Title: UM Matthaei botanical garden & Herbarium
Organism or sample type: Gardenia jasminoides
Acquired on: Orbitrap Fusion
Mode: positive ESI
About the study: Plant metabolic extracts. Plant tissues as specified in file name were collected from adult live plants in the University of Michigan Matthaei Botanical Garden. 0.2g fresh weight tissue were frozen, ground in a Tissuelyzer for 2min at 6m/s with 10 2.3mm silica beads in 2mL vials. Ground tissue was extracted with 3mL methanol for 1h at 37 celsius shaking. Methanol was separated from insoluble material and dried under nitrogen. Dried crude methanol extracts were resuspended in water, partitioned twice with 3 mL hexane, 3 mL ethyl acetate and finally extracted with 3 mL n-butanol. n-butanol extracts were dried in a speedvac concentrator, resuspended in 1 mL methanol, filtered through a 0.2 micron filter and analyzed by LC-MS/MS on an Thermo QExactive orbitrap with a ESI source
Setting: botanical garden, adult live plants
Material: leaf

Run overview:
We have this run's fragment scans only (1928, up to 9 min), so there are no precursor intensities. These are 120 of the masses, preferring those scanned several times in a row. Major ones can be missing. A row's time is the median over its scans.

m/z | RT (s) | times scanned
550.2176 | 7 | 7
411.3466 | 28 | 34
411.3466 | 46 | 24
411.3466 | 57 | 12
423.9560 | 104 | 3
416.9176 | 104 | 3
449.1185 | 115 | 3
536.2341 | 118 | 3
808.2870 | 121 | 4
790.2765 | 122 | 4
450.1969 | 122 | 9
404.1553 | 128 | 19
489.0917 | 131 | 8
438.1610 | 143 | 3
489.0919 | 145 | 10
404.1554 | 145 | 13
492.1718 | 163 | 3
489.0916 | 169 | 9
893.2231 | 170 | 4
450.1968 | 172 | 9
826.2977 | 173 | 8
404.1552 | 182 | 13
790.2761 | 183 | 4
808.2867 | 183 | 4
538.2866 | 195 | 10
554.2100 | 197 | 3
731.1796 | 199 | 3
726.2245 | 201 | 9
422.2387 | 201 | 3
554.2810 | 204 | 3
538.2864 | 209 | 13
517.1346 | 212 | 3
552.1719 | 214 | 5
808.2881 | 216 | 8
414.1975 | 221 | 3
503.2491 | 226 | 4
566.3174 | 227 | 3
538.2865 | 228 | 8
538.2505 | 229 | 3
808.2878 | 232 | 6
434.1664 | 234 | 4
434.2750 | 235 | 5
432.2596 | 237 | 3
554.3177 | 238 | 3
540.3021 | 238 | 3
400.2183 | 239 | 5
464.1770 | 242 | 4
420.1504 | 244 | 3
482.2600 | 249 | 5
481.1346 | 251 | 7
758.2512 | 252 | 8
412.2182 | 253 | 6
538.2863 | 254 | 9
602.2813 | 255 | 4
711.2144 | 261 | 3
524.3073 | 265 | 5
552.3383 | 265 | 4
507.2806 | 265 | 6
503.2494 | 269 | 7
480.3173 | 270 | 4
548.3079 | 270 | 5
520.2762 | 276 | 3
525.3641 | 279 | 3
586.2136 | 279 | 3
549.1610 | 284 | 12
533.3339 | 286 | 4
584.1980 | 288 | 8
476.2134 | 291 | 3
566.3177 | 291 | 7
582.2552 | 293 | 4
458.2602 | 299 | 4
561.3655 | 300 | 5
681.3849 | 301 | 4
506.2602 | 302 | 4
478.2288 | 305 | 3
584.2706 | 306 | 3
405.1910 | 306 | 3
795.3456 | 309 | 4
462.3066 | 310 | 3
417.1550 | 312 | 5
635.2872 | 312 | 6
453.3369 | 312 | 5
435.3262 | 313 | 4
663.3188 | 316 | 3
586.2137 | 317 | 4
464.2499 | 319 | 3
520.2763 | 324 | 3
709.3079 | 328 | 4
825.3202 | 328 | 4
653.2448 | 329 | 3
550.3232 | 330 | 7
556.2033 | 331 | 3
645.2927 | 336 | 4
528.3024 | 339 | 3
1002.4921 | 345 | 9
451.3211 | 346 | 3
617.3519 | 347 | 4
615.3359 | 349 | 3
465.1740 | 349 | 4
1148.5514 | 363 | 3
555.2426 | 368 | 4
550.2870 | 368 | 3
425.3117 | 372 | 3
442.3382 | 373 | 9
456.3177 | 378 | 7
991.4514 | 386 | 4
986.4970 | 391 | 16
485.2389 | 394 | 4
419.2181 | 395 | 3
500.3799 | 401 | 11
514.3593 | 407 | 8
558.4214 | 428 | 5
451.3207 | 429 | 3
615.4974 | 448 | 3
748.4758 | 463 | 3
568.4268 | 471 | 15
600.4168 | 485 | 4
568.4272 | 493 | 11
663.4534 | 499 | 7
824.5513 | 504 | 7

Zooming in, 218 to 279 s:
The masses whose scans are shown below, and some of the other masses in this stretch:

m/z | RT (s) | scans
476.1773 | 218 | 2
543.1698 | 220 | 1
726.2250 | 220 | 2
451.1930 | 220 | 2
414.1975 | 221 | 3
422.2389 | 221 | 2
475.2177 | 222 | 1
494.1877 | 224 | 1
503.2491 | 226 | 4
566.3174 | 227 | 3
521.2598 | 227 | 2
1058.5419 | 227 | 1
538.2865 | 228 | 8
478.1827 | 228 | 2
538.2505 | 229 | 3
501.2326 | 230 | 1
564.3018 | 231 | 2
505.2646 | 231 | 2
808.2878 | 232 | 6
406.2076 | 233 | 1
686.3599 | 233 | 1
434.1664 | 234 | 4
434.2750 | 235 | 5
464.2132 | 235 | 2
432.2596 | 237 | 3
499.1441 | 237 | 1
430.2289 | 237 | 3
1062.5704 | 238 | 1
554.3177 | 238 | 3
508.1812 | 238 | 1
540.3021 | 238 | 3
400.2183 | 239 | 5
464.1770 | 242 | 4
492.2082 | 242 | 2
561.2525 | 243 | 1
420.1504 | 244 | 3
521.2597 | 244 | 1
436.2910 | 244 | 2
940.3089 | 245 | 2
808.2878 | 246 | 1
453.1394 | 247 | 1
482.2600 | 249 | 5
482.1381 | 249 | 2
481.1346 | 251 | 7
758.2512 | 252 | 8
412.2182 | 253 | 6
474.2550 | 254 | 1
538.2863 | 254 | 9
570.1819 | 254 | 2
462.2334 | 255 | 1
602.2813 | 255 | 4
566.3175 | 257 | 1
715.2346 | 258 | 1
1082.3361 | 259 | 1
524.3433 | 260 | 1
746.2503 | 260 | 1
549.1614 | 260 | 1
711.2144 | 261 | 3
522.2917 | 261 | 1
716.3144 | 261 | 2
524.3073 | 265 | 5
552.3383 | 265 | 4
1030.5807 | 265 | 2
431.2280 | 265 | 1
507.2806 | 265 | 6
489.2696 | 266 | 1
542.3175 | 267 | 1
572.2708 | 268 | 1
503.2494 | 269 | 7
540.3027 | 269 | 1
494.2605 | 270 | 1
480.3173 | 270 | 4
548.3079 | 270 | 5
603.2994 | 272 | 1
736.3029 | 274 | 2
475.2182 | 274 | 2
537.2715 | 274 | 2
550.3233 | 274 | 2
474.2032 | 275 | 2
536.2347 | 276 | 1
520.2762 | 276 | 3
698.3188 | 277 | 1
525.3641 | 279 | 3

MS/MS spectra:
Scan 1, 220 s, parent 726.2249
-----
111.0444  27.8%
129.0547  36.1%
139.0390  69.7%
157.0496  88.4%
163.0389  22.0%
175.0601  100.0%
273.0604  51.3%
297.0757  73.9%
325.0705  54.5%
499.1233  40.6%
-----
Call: C32H40NO18+; most likely C32H36O18 as [M+NH4]+. No structure assigned. Confidence 0.93.
Peak assignments:
m/z 499.1233 C25H23O11+
m/z 325.0705 C18H13O6+
m/z 297.0757 C17H13O5+
m/z 273.0604 C11H13O8+
m/z 175.0601 C7H11O5+
m/z 163.0389 C9H7O3+
m/z 157.0496 C7H9O4+
m/z 139.0390 C7H7O3+
m/z 129.0547 C6H9O3+
m/z 111.0444 C6H7O2+
Structure candidates for C32H36O18 [M+NH4]+, most likely first:
O=C(OC1CC(O)(C(=O)O)CC(O)C1O)C1C(C(=O)OC2CC(O)(C(=O)O)CC(O)C2O)C(c2ccc(O)c(O)c2)C1c1ccc(O)c(O)c1, p=17%
not listed, p=83%

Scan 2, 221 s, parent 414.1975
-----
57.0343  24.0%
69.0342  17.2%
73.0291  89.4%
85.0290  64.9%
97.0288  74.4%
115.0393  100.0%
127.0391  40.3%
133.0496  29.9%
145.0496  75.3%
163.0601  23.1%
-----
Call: C16H32NO11+; most likely C16H28O11 as [M+NH4]+. No structure assigned. Confidence 1.00. Class: Fatty Acyls.
Peak assignments:
m/z 163.0601 C6H11O5+
m/z 145.0496 C6H9O4+
m/z 133.0496 C5H9O4+
m/z 127.0391 C6H7O3+
m/z 115.0393 C5H7O3+
m/z 97.0288 C5H5O2+
m/z 85.0290 C4H5O2+
m/z 73.0291 C3H5O2+
m/z 69.0342 C4H5O+
m/z 57.0343 C3H5O+
Structure candidates for C16H28O11 [M+NH4]+, most likely first:
CC(C)CC(=O)OC1OC(COC2OCC(O)C(O)C2O)C(O)C(O)C1O (in silico), p=13%
CCC(C)C(=O)OC1OC(COC2OCC(O)C(O)C2O)C(O)C(O)C1O, p=6%
not listed, p=81%

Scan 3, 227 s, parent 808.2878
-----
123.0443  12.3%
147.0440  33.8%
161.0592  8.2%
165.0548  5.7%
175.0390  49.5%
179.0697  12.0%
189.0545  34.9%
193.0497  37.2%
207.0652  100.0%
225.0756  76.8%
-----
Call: C34H50NO21+; most likely C34H46O21 as [M+NH4]+. No structure assigned. Confidence 0.99.
Peak assignments:
m/z 225.0756 C11H13O5+
m/z 207.0652 C11H11O4+
m/z 193.0497 C10H9O4+
m/z 189.0545 C11H9O3+
m/z 179.0697 C10H11O3+
m/z 175.0390 C10H7O3+
m/z 165.0548 C9H9O3+
m/z 161.0592 C10H9O2+
m/z 147.0440 C9H7O2+
m/z 123.0443 C7H7O2+
Structure candidates for C34H46O21 [M+NH4]+, most likely first:
COC(=O)C1=COC(OC2OC(COC3C=C(CO)C4C(OC5OC(CO)C(O)C(O)C5O)OC=C(C(=O)OC)C34)C(O)C(O)C2O)C2C1C=CC2(O)CO, p=16%
not listed, p=84%

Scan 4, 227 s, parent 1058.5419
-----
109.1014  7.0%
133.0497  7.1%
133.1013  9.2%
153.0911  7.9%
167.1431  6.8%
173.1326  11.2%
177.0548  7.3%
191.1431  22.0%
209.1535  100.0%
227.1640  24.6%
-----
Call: C48H84NO24+; most likely C24H40O12 as [2M+NH4]+. No structure assigned. Another ion of the same compound would help confirm this. Confidence 0.84.
Peak assignments:
m/z 227.1640 C13H23O3+
m/z 209.1535 C13H21O2+
m/z 191.1431 C13H19O+
m/z 177.0548 C10H9O3+
m/z 173.1326 C13H17+
m/z 167.1431 C11H19O+
m/z 153.0911 C9H13O2+
m/z 133.1013 C10H13+
m/z 133.0497 C5H9O4+
m/z 109.1014 C8H13+

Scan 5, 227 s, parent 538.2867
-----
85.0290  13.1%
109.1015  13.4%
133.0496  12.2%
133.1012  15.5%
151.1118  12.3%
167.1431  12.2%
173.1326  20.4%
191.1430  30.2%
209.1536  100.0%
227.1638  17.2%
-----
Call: Comes out with scan 4, and the two masses fit one molecule, C24H40O12, as [2M+NH4]+ there and [M+NH4]+ here. That would make the ion C24H44NO12+.
Peak assignments:
m/z 227.1638 C13H23O3+
m/z 209.1536 C13H21O2+
m/z 191.1430 C13H19O+
m/z 173.1326 C13H17+
m/z 133.1012 C10H13+
m/z 133.0496 C5H9O4+
m/z 109.1015 C8H13+
m/z 85.0290 C4H5O2+

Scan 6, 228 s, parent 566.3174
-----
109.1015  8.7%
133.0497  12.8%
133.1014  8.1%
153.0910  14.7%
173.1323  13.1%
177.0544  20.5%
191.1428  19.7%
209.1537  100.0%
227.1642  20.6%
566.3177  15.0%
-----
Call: C26H48NO12+; most likely C26H44O12 as [M+NH4]+. No structure assigned. Confidence 0.92.
Peak assignments:
m/z 566.3177 C26H48NO12+ (precursor)
m/z 227.1642 C13H23O3+
m/z 209.1537 C13H21O2+
m/z 191.1428 C13H19O+
m/z 177.0544 C10H9O3+
m/z 173.1323 C13H17+
m/z 153.0910 C9H13O2+
m/z 133.1014 C10H13+
m/z 133.0497 C5H9O4+
m/z 109.1015 C8H13+

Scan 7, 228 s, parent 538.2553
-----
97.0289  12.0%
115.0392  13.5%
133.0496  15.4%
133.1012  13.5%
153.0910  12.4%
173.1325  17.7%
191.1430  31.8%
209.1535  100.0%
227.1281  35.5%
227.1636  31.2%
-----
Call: Low-mass fragments fit 173.1325 C13H17+, 133.1012 C10H13+, 133.0496 C5H9O4+, 115.0392 C5H7O3+, 97.0289 C5H5O2+. Ranked ion formulas (unconfirmed): C29H36N3O7+, score 0.37.

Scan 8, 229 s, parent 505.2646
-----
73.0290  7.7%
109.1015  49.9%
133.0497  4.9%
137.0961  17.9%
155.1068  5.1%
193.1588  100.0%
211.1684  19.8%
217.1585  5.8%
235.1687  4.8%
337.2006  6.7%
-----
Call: [M+H]+ of C24H40O11; a weak lead is CC1=C(CCC(C)OC2OC(COC3OCC(O)C(O)C3O)C(O)C(O)C2O)C(C)(C)CC(=O)C1 or something close to it. Confidence 0.58.
Peak assignments:
m/z 337.2006 C19H29O5+
m/z 235.1687 C15H23O2+
m/z 217.1585 C15H21O+
m/z 211.1684 C13H23O2+
m/z 193.1588 C13H21O+
m/z 155.1068 C9H15O2+
m/z 137.0961 C9H13O+
m/z 133.0497 C5H9O4+
m/z 109.1015 C8H13+
m/z 73.0290 C3H5O2+

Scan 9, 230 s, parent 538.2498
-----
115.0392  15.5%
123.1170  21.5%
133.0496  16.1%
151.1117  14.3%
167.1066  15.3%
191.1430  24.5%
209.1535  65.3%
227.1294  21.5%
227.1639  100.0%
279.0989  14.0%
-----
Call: C23H40NO13+; most likely C23H36O13 as [M+NH4]+. No structure assigned. Confidence 0.99.
Peak assignments:
m/z 227.1639 C13H23O3+
m/z 209.1535 C13H21O2+
m/z 191.1430 C13H19O+
m/z 167.1066 C10H15O2+
m/z 151.1117 C10H15O+
m/z 133.0496 C5H9O4+
m/z 123.1170 C9H15+
m/z 115.0392 C5H7O3+

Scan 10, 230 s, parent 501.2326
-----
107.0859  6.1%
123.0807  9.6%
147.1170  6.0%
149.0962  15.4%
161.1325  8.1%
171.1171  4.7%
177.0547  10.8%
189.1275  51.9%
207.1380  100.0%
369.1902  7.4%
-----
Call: Level 3: related to the [M+H]+ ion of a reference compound, CC1=CC(=O)CC(C)(C)C1CCC(C)OC1OC(COC2OCC(O)C(O)C2O)C(O)C(O)C1O, with -H4 (-4.0313 Da). (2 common, 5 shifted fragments) Ion C24H37O11+, neutral C24H36O11. The scaffold is a hypothesis.
Peak assignments:
m/z 369.1902 C19H29O7+
m/z 207.1380 C13H19O2+
m/z 189.1275 C13H17O+
m/z 177.0547 C10H9O3+
m/z 171.1171 C13H15+

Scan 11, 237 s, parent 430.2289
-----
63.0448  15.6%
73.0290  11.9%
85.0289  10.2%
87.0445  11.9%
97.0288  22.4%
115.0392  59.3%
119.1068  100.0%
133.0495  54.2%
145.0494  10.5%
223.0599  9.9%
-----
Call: C17H36NO11+; most likely C17H32O11 as [M+NH4]+. No structure assigned. Confidence 0.96. Class: Fatty Acyls.
Peak assignments:
m/z 223.0599 C11H11O5+
m/z 145.0494 C6H9O4+
m/z 133.0495 C5H9O4+
m/z 119.1068 C6H15O2+
m/z 115.0392 C5H7O3+
m/z 97.0288 C5H5O2+
m/z 87.0445 C4H7O2+
m/z 85.0289 C4H5O2+
m/z 73.0290 C3H5O2+
m/z 63.0448 C2H7O2+

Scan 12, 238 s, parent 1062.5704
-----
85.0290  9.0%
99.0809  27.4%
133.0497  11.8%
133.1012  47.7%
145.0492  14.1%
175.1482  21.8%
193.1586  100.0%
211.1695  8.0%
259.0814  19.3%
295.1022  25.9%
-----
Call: C48H88NO24+; most likely C24H42O12 as [2M+NH4]+. No structure assigned. Another ion of the same compound would help confirm this. Confidence 0.87.
Peak assignments:
m/z 295.1022 C11H19O9+
m/z 259.0814 C11H15O7+
m/z 211.1695 C13H23O2+
m/z 193.1586 C13H21O+
m/z 175.1482 C13H19+
m/z 145.0492 C6H9O4+
m/z 133.1012 C10H13+
m/z 133.0497 C5H9O4+
m/z 99.0809 C6H11O+
m/z 85.0290 C4H5O2+

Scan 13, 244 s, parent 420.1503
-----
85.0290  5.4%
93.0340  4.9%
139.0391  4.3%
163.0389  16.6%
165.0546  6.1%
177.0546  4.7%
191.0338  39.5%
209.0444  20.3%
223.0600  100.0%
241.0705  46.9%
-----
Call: [M+NH4]+ of C17H22O11; a weak lead is 10-methylixoside, COC(=O)C1=CCC2C(C(=O)O)=COC(OC3OC(CO)C(O)C(O)C3O)C12 or something close to it. Confidence 0.50.
Peak assignments:
m/z 241.0705 C11H13O6+
m/z 223.0600 C11H11O5+
m/z 209.0444 C10H9O5+
m/z 191.0338 C10H7O4+
m/z 177.0546 C10H9O3+
m/z 165.0546 C9H9O3+
m/z 163.0389 C9H7O3+
m/z 139.0391 C7H7O3+
m/z 93.0340 C6H5O+
m/z 85.0290 C4H5O2+

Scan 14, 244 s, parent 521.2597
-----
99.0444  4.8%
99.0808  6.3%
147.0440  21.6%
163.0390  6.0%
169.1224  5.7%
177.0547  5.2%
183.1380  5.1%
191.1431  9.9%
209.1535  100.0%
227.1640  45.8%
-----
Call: Ion formula C24H41O12+; adduct and structure open. Confidence 1.00.
Peak assignments:
m/z 227.1640 C13H23O3+
m/z 209.1535 C13H21O2+
m/z 191.1431 C13H19O+
m/z 183.1380 C11H19O2+
m/z 177.0547 C10H9O3+
m/z 169.1224 C10H17O2+
m/z 163.0390 C9H7O3+
m/z 147.0440 C9H7O2+
m/z 99.0808 C6H11O+
m/z 99.0444 C5H7O2+

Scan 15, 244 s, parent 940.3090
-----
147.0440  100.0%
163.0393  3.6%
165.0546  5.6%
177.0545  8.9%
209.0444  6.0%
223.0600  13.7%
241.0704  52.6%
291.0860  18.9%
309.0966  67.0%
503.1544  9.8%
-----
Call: C42H54NO23+; most likely C42H50O23 as [M+NH4]+. No structure assigned. Confidence 0.89.
Peak assignments:
m/z 503.1544 C25H27O11+
m/z 309.0966 C15H17O7+
m/z 291.0860 C15H15O6+
m/z 241.0704 C11H13O6+
m/z 223.0600 C11H11O5+
m/z 209.0444 C10H9O5+
m/z 177.0545 C10H9O3+
m/z 165.0546 C9H9O3+
m/z 147.0440 C9H7O2+

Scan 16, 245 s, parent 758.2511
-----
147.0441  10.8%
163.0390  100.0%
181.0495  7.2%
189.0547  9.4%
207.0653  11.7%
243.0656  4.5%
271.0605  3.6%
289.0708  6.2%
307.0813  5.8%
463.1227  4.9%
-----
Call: C33H44NO19+; most likely C33H40O19 as [M+NH4]+. No structure assigned. Confidence 0.95.
Peak assignments:
m/z 463.1227 C22H23O11+
m/z 307.0813 C15H15O7+
m/z 289.0708 C15H13O6+
m/z 243.0656 C14H11O4+
m/z 207.0653 C11H11O4+
m/z 189.0547 C11H9O3+
m/z 181.0495 C9H9O4+
m/z 163.0390 C9H7O3+
m/z 147.0441 C9H7O2+

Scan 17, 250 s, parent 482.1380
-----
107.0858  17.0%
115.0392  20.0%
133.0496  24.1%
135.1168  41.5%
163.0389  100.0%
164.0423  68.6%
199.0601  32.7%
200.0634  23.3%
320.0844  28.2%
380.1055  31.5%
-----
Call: Mass differences fit C6H10O5 to 320.0844. Low-mass fragments fit 135.1168 C10H15+, 133.0496 C5H9O4+, 115.0392 C5H7O3+, 107.0858 C8H11+.

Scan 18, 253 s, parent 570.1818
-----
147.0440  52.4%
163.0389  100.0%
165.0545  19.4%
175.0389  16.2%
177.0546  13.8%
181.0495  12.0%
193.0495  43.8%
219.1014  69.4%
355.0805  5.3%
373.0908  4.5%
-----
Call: C25H32NO14+; most likely C25H28O14 as [M+NH4]+. No structure assigned. Confidence 1.00.
Peak assignments:
m/z 373.0908 C19H17O8+
m/z 219.1014 C13H15O3+
m/z 193.0495 C10H9O4+
m/z 181.0495 C9H9O4+
m/z 177.0546 C10H9O3+
m/z 175.0389 C10H7O3+
m/z 165.0545 C9H9O3+
m/z 163.0389 C9H7O3+
m/z 147.0440 C9H7O2+
Structure candidates for C25H28O14 [M+NH4]+, most likely first:
O=C(C=Cc1ccc(O)c(O)c1)OCC1=CC(O)C2C(C(=O)O)=COC(OC3OC(CO)C(O)C(O)C3O)C12 (in silico), p=11%
not listed, p=89%

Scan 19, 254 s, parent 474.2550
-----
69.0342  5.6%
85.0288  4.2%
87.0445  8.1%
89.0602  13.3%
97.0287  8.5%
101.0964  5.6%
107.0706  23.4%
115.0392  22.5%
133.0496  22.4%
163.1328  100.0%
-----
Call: C19H40NO12+; most likely C19H36O12 as [M+NH4]+. No structure assigned. Confidence 0.99.
Peak assignments:
m/z 163.1328 C8H19O3+
m/z 133.0496 C5H9O4+
m/z 115.0392 C5H7O3+
m/z 107.0706 C4H11O3+
m/z 101.0964 C6H13O+
m/z 97.0287 C5H5O2+
m/z 89.0602 C4H9O2+
m/z 87.0445 C4H7O2+
m/z 85.0288 C4H5O2+
m/z 69.0342 C4H5O+

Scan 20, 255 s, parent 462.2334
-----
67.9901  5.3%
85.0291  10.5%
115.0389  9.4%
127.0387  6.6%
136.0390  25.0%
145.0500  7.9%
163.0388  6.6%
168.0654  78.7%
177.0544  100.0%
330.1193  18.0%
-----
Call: Ion formula probably C21H36NO10+. Confidence 0.64.
Peak assignments:
m/z 330.1193 C14H20NO8+
m/z 177.0544 C10H9O3+
m/z 168.0654 C8H10NO3+
m/z 163.0388 C9H7O3+
m/z 145.0500 C6H9O4+
m/z 136.0390 C7H6NO2+
m/z 127.0387 C6H7O3+
m/z 115.0389 C5H7O3+
m/z 85.0291 C4H5O2+

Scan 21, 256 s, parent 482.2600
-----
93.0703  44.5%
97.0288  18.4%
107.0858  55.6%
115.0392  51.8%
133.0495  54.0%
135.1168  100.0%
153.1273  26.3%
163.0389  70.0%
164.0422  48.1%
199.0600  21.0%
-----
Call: C21H40NO11+; most likely C21H36O11 as [M+NH4]+. No structure assigned. Confidence 1.00.
Peak assignments:
m/z 199.0600 C9H11O5+
m/z 163.0389 C9H7O3+
m/z 153.1273 C10H17O+
m/z 135.1168 C10H15+
m/z 133.0495 C5H9O4+
m/z 115.0392 C5H7O3+
m/z 107.0858 C8H11+
m/z 97.0288 C5H5O2+
m/z 93.0703 C7H9+

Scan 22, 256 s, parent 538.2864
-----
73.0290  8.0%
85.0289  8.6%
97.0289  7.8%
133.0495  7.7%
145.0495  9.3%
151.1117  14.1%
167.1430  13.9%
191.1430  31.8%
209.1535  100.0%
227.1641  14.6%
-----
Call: C24H44NO12+; most likely C24H40O12 as [M+NH4]+. No structure assigned. Confidence 0.96.
Peak assignments:
m/z 227.1641 C13H23O3+
m/z 209.1535 C13H21O2+
m/z 191.1430 C13H19O+
m/z 167.1430 C11H19O+
m/z 151.1117 C10H15O+
m/z 145.0495 C6H9O4+
m/z 133.0495 C5H9O4+
m/z 97.0289 C5H5O2+
m/z 85.0289 C4H5O2+
m/z 73.0290 C3H5O2+

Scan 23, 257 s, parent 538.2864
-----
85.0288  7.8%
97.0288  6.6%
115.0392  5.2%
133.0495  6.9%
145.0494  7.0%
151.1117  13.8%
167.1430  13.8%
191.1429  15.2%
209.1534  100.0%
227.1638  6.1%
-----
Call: C24H44NO12+; most likely C24H40O12 as [M+NH4]+. No structure assigned. Confidence 0.98.
Peak assignments:
m/z 227.1638 C13H23O3+
m/z 209.1534 C13H21O2+
m/z 191.1429 C13H19O+
m/z 167.1430 C11H19O+
m/z 151.1117 C10H15O+
m/z 145.0494 C6H9O4+
m/z 133.0495 C5H9O4+
m/z 115.0392 C5H7O3+
m/z 97.0288 C5H5O2+
m/z 85.0288 C4H5O2+

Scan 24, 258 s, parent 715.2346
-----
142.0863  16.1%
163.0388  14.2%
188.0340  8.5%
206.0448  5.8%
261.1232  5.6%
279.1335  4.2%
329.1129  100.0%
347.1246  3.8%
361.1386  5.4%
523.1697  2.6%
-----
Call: Low-mass fragments fit 142.0863 C7H12NO2+. Ranked ion formulas (unconfirmed): C34H39N2O15+, score 0.13.

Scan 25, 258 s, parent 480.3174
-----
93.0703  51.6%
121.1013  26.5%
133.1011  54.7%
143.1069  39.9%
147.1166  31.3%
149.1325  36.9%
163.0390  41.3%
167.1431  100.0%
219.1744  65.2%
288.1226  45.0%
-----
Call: C23H46NO9+; most likely C23H42O9 as [M+NH4]+. No structure assigned. Confidence 0.90.
Peak assignments:
m/z 219.1744 C15H23O+
m/z 167.1431 C11H19O+
m/z 163.0390 C9H7O3+
m/z 149.1325 C11H17+
m/z 147.1166 C11H15+
m/z 143.1069 C8H15O2+
m/z 133.1011 C10H13+
m/z 121.1013 C9H13+
m/z 93.0703 C7H9+

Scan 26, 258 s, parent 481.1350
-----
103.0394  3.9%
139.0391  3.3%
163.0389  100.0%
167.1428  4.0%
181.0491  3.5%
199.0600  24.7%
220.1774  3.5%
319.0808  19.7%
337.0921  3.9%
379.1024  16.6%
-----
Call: C22H25O12+; most likely C22H24O12 as [M+H]+. No structure assigned. Confidence 0.76.
Peak assignments:
m/z 379.1024 C18H19O9+
m/z 319.0808 C16H15O7+
m/z 199.0600 C9H11O5+
m/z 163.0389 C9H7O3+

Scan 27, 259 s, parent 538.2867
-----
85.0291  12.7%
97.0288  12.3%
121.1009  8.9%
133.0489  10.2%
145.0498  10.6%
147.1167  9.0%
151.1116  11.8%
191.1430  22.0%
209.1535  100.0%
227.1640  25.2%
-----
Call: C24H44NO12+; most likely C24H40O12 as [M+NH4]+. No structure assigned. Confidence 0.97.
Peak assignments:
m/z 227.1640 C13H23O3+
m/z 209.1535 C13H21O2+
m/z 191.1430 C13H19O+
m/z 151.1116 C10H15O+
m/z 147.1167 C11H15+
m/z 145.0498 C6H9O4+
m/z 133.0489 C5H9O4+
m/z 121.1009 C9H13+
m/z 97.0288 C5H5O2+
m/z 85.0291 C4H5O2+

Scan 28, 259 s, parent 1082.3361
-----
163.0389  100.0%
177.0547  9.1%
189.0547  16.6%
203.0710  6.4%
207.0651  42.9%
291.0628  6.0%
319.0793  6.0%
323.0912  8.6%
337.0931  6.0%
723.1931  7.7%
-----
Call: C48H60NO27+; most likely C48H56O27 as [M+NH4]+. No structure assigned. Confidence 0.70.
Peak assignments:
m/z 723.1931 C36H35O16+
m/z 323.0912 C19H15O5+
m/z 207.0651 C11H11O4+
m/z 203.0710 C12H11O3+
m/z 189.0547 C11H9O3+
m/z 177.0547 C10H9O3+
m/z 163.0389 C9H7O3+

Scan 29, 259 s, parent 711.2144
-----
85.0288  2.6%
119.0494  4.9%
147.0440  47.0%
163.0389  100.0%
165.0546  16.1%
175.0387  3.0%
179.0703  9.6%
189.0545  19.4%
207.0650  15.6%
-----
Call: Ion formula C32H39O18+; adduct and structure open. Confidence 0.98.
Peak assignments:
m/z 207.0650 C11H11O4+
m/z 189.0545 C11H9O3+
m/z 179.0703 C10H11O3+
m/z 165.0546 C9H9O3+
m/z 163.0389 C9H7O3+
m/z 147.0440 C9H7O2+
m/z 119.0494 C8H7O+

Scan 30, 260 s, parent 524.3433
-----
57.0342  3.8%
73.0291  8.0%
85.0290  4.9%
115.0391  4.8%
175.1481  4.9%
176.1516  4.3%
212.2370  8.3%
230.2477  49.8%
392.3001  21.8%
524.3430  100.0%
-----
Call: Ion formula probably C25H50NO10+. Confidence 0.58.
Peak assignments:
m/z 524.3430 C25H50NO10+ (precursor)
m/z 392.3001 C20H42NO6+
m/z 230.2477 C14H32NO+
m/z 212.2370 C14H30N+
m/z 175.1481 C13H19+
m/z 115.0391 C5H7O3+
m/z 85.0290 C4H5O2+
m/z 73.0291 C3H5O2+
m/z 57.0342 C3H5O+

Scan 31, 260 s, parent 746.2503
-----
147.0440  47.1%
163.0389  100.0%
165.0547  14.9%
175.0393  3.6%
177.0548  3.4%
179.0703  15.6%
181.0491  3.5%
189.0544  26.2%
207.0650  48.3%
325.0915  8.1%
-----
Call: C32H44NO19+; most likely C32H40O19 as [M+NH4]+. No structure assigned. Confidence 0.87. Class: Prenol lipids.
Peak assignments:
m/z 325.0915 C15H17O8+
m/z 207.0650 C11H11O4+
m/z 189.0544 C11H9O3+
m/z 179.0703 C10H11O3+
m/z 165.0547 C9H9O3+
m/z 163.0389 C9H7O3+
m/z 147.0440 C9H7O2+

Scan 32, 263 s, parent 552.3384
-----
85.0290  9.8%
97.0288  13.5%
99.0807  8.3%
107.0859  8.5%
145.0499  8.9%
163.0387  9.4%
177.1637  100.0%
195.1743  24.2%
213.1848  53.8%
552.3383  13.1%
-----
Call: C26H50NO11+; most likely C26H46O11 as [M+NH4]+. No structure assigned. Confidence 0.92.
Peak assignments:
m/z 552.3383 C26H50NO11+ (precursor)
m/z 213.1848 C13H25O2+
m/z 195.1743 C13H23O+
m/z 177.1637 C13H21+
m/z 163.0387 C9H7O3+
m/z 145.0499 C6H9O4+
m/z 107.0859 C8H11+
m/z 99.0807 C6H11O+
m/z 97.0288 C5H5O2+
m/z 85.0290 C4H5O2+
Structure candidates for C26H46O11 [M+NH4]+, most likely first:
CC1=C(CCC(C)OC2OC(CO)C(O)C(O)C2O)C(C)(C)CC(OC2OC(CO)C(O)C(C)C2O)C1, p=39%
not listed, p=61%

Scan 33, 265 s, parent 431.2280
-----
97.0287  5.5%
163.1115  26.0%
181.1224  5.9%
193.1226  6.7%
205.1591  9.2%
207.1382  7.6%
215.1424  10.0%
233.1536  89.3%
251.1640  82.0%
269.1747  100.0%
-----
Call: C21H35O9+; most likely C21H34O9 as [M+H]+. No structure assigned. Confidence 0.93. Class: Prenol lipids.
Peak assignments:
m/z 269.1747 C15H25O4+
m/z 251.1640 C15H23O3+
m/z 233.1536 C15H21O2+
m/z 215.1424 C15H19O+
m/z 207.1382 C13H19O2+
m/z 205.1591 C14H21O+
m/z 193.1226 C12H17O2+
m/z 181.1224 C11H17O2+
m/z 163.1115 C11H15O+
m/z 97.0287 C5H5O2+
Structure candidates for C21H34O9 [M+H]+, most likely first:
CC1=C2CC(=O)C(C)C2CC(O)(C(C)(C)O)C(OC2OC(CO)C(O)C(O)C2O)C1, p=8%
CC1=C2CC(O)(C(C)(C)O)C(OC3OC(CO)C(O)C(O)C3O)CCC2C(C)C1=O, p=4%
not listed, p=88%

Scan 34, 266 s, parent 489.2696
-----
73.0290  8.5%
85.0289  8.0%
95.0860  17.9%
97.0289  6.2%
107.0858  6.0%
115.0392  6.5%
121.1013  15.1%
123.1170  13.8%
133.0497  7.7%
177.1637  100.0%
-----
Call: Ion formula C24H41O10+; adduct and structure open. Confidence 1.00.
Peak assignments:
m/z 177.1637 C13H21+
m/z 133.0497 C5H9O4+
m/z 123.1170 C9H15+
m/z 121.1013 C9H13+
m/z 115.0392 C5H7O3+
m/z 107.0858 C8H11+
m/z 97.0289 C5H5O2+
m/z 95.0860 C7H11+
m/z 85.0289 C4H5O2+
m/z 73.0290 C3H5O2+

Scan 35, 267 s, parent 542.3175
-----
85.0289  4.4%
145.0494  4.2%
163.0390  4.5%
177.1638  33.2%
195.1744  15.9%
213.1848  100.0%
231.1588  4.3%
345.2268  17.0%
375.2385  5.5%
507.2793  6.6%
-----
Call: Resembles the [M+NH4]+ spectrum of a known compound (CC1CCC2(O1)C(C)(C)CC(OC1OC(COC3OCC(O)(CO)C3O)C(O)C(O)C1O)CC2(C)O, m/z 540.3015); the precursor differs by +H2. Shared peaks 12, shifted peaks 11. Likely C24H44O12, observed as [M+NH4]+. The formula is firmer than the structure.
Peak assignments:
m/z 507.2793 C24H43O11+
m/z 375.2385 C19H35O7+
m/z 345.2268 C18H33O6+
m/z 213.1848 C13H25O2+
m/z 195.1744 C13H23O+
m/z 177.1638 C13H21+
m/z 145.0494 C6H9O4+
m/z 85.0289 C4H5O2+

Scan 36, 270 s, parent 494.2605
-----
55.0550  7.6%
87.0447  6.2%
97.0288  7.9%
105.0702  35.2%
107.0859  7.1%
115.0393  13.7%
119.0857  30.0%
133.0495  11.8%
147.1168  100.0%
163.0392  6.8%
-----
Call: Level 3: related to the [M+NH4]+ ion of a known compound, CC(=CCC(COC1OC(CO)C(O)C(O)C1O)C(C)C(=O)O)CC1CC(C)C(=O)O1, with +CH2O (+30.0106 Da). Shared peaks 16, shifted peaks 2. Formula C22H36O11, [M+NH4]+. The link is tentative.
Peak assignments:
m/z 147.1168 C11H15+
m/z 119.0857 C9H11+
m/z 115.0393 C5H7O3+
m/z 107.0859 C8H11+
m/z 105.0702 C8H9+
m/z 87.0447 C4H7O2+
m/z 55.0550 C4H7+

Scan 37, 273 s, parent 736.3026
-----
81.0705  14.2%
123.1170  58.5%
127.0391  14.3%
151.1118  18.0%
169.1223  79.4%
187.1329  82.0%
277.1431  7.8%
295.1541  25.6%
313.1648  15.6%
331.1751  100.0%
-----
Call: C32H50NO18+; most likely C32H46O18 as [M+NH4]+. No structure assigned. Confidence 0.95.
Peak assignments:
m/z 331.1751 C16H27O7+
m/z 313.1648 C16H25O6+
m/z 295.1541 C16H23O5+
m/z 277.1431 C16H21O4+
m/z 187.1329 C10H19O3+
m/z 169.1223 C10H17O2+
m/z 151.1118 C10H15O+
m/z 127.0391 C6H7O3+
m/z 123.1170 C9H15+
m/z 81.0705 C6H9+

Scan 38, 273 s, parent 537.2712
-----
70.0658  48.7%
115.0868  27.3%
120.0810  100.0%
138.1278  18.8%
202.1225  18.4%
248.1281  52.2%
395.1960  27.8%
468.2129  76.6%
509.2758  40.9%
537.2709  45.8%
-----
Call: C29H37N4O6+; most likely C29H36N4O6 as [M+H]+. No structure assigned. Confidence 0.98.
Peak assignments:
m/z 537.2709 C29H37N4O6+ (precursor)
m/z 509.2758 C28H37N4O5+
m/z 468.2129 C25H30N3O6+
m/z 395.1960 C23H27N2O4+
m/z 248.1281 C14H18NO3+
m/z 202.1225 C13H16NO+
m/z 138.1278 C9H16N+
m/z 120.0810 C8H10N+
m/z 115.0868 C5H11N2O+
m/z 70.0658 C4H8N+

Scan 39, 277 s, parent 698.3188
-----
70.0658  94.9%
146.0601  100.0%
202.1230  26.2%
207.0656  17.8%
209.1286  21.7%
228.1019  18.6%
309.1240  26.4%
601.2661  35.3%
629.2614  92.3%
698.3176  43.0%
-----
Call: Ion formula probably C38H44N5O8+. Confidence 0.67.
Peak assignments:
m/z 698.3176 C38H44N5O8+ (precursor)
m/z 629.2614 C34H37N4O8+
m/z 601.2661 C33H37N4O7+
m/z 309.1240 C18H17N2O3+
m/z 228.1019 C14H14NO2+
m/z 209.1286 C11H17N2O2+
m/z 202.1230 C13H16NO+
m/z 146.0601 C9H8NO+
m/z 70.0658 C4H8N+

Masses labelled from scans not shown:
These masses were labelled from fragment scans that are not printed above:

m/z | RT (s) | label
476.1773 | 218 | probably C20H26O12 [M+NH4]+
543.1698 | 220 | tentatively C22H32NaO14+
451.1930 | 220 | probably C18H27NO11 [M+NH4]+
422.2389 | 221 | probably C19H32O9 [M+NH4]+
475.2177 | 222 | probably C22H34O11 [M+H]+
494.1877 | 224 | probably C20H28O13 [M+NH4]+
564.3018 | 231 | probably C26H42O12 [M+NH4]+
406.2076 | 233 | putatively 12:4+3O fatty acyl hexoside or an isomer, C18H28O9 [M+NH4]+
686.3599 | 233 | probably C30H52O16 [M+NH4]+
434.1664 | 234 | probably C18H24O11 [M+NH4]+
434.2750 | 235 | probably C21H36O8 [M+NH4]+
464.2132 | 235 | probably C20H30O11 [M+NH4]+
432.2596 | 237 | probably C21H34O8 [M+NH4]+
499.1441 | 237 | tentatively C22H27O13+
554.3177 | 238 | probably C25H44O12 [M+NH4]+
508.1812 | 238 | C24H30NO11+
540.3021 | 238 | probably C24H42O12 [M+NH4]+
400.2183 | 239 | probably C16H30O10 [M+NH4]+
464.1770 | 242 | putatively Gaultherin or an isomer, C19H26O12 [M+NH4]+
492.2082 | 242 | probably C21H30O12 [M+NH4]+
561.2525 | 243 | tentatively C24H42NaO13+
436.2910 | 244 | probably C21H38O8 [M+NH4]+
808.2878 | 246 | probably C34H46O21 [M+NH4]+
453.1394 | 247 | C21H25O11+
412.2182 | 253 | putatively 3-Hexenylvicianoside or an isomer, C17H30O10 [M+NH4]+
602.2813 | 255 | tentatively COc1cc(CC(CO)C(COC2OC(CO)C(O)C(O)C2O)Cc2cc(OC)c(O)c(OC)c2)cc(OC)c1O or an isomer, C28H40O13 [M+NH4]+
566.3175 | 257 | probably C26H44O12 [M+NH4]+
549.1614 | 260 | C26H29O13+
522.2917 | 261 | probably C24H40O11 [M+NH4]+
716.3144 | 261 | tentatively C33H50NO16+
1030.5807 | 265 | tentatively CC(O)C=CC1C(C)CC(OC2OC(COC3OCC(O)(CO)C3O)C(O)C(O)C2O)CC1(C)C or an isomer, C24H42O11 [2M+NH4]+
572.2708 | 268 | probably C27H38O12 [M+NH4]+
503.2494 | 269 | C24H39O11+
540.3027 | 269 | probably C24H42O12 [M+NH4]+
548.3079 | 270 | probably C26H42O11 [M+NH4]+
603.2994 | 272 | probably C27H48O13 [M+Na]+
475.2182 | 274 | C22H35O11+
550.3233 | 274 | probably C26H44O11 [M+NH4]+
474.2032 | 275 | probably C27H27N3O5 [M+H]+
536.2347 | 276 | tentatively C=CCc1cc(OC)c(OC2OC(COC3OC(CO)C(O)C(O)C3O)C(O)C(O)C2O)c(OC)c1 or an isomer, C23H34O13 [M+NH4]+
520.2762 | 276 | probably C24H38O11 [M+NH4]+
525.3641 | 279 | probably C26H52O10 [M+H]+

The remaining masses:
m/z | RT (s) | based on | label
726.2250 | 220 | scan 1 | probably C32H36O18 [M+NH4]+
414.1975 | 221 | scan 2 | probably C16H28O11 [M+NH4]+
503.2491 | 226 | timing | probably [M+H-H2O]+ of the molecule that gives 538.2865 (C24H40O12)
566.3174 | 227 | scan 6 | probably C26H44O12 [M+NH4]+
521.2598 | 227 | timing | probably [M+H]+ of the molecule that gives 538.2865 (C24H40O12)
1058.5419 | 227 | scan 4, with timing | probably [2M+NH4]+ of the molecule that gives 538.2865 (C24H40O12)
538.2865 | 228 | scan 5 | probably C24H40O12 [M+NH4]+
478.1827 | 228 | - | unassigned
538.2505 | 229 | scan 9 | probably C23H36O13 [M+NH4]+
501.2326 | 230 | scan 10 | probably C24H36O11 [M+H]+
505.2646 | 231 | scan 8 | tentatively CC1=C(CCC(C)OC2OC(COC3OCC(O)C(O)C3O)C(O)C(O)C2O)C(C)(C)CC(=O)C1 or an isomer, C24H40O11 [M+H]+
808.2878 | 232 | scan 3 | probably C34H46O21 [M+NH4]+
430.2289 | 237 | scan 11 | probably C17H32O11 [M+NH4]+
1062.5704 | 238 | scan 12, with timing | probably [2M+NH4]+ of the molecule that gives 540.3021 (C24H42O12)
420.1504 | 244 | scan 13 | tentatively 10-methylixoside or an isomer, C17H22O11 [M+NH4]+
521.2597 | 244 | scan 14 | C24H41O12+
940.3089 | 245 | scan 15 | probably C42H50O23 [M+NH4]+
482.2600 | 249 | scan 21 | probably C21H36O11 [M+NH4]+
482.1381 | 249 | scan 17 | unassigned
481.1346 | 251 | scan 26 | probably C22H24O12 [M+H]+
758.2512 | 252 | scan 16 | probably C33H40O19 [M+NH4]+
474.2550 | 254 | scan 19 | probably C19H36O12 [M+NH4]+
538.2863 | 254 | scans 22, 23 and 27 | probably C24H40O12 [M+NH4]+
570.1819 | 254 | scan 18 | probably C25H28O14 [M+NH4]+
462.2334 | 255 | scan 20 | tentatively C21H36NO10+
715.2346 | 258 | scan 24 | unassigned
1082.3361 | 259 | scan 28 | probably C48H56O27 [M+NH4]+
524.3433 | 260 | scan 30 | tentatively C25H50NO10+
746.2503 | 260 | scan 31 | probably C32H40O19 [M+NH4]+
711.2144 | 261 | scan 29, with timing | probably [M+H-H2O]+ of the molecule that gives 746.2503 (C32H40O19)
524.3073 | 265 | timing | probably [M+NH4]+ of the molecule that gives 1030.5807 (C24H42O11)
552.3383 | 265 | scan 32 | probably C26H46O11 [M+NH4]+
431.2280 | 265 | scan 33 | probably C21H34O9 [M+H]+
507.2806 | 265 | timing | probably [M+H]+ of the molecule that gives 1030.5807 (C24H42O11)
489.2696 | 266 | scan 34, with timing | probably [M+H-H2O]+ of the molecule that gives 1030.5807 (C24H42O11)
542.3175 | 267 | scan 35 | probably C24H44O12 [M+NH4]+
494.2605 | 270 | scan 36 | probably C22H36O11 [M+NH4]+
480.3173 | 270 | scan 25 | probably C23H42O9 [M+NH4]+
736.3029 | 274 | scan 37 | probably C32H46O18 [M+NH4]+
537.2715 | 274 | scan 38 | probably C29H36N4O6 [M+H]+
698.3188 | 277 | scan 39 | tentatively C38H44N5O8+

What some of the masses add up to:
- At 228 s, 4 masses probably come from one molecule, C24H40O12: 538.2865 [M+NH4]+, 521.2598 [M+H]+, 503.2491 [M+H-H2O]+ and 1058.5419 [2M+NH4]+.
- At 238 s, 2 masses probably come from one molecule, C24H42O12: 540.3021 [M+NH4]+ and 1062.5704 [2M+NH4]+.
- At 260 s, 2 masses probably come from one molecule, C32H40O19: 746.2503 [M+NH4]+ and 711.2144 [M+H-H2O]+.
- At 265 s, 4 masses probably come from one molecule, tentatively CC(O)C=CC1C(C)CC(OC2OC(COC3OCC(O)(CO)C3O)C(O)C(O)C2O)CC1(C)C or an isomer (C24H42O11): 1030.5807 [2M+NH4]+, 507.2806 [M+H]+, 524.3073 [M+NH4]+ and 489.2696 [M+H-H2O]+.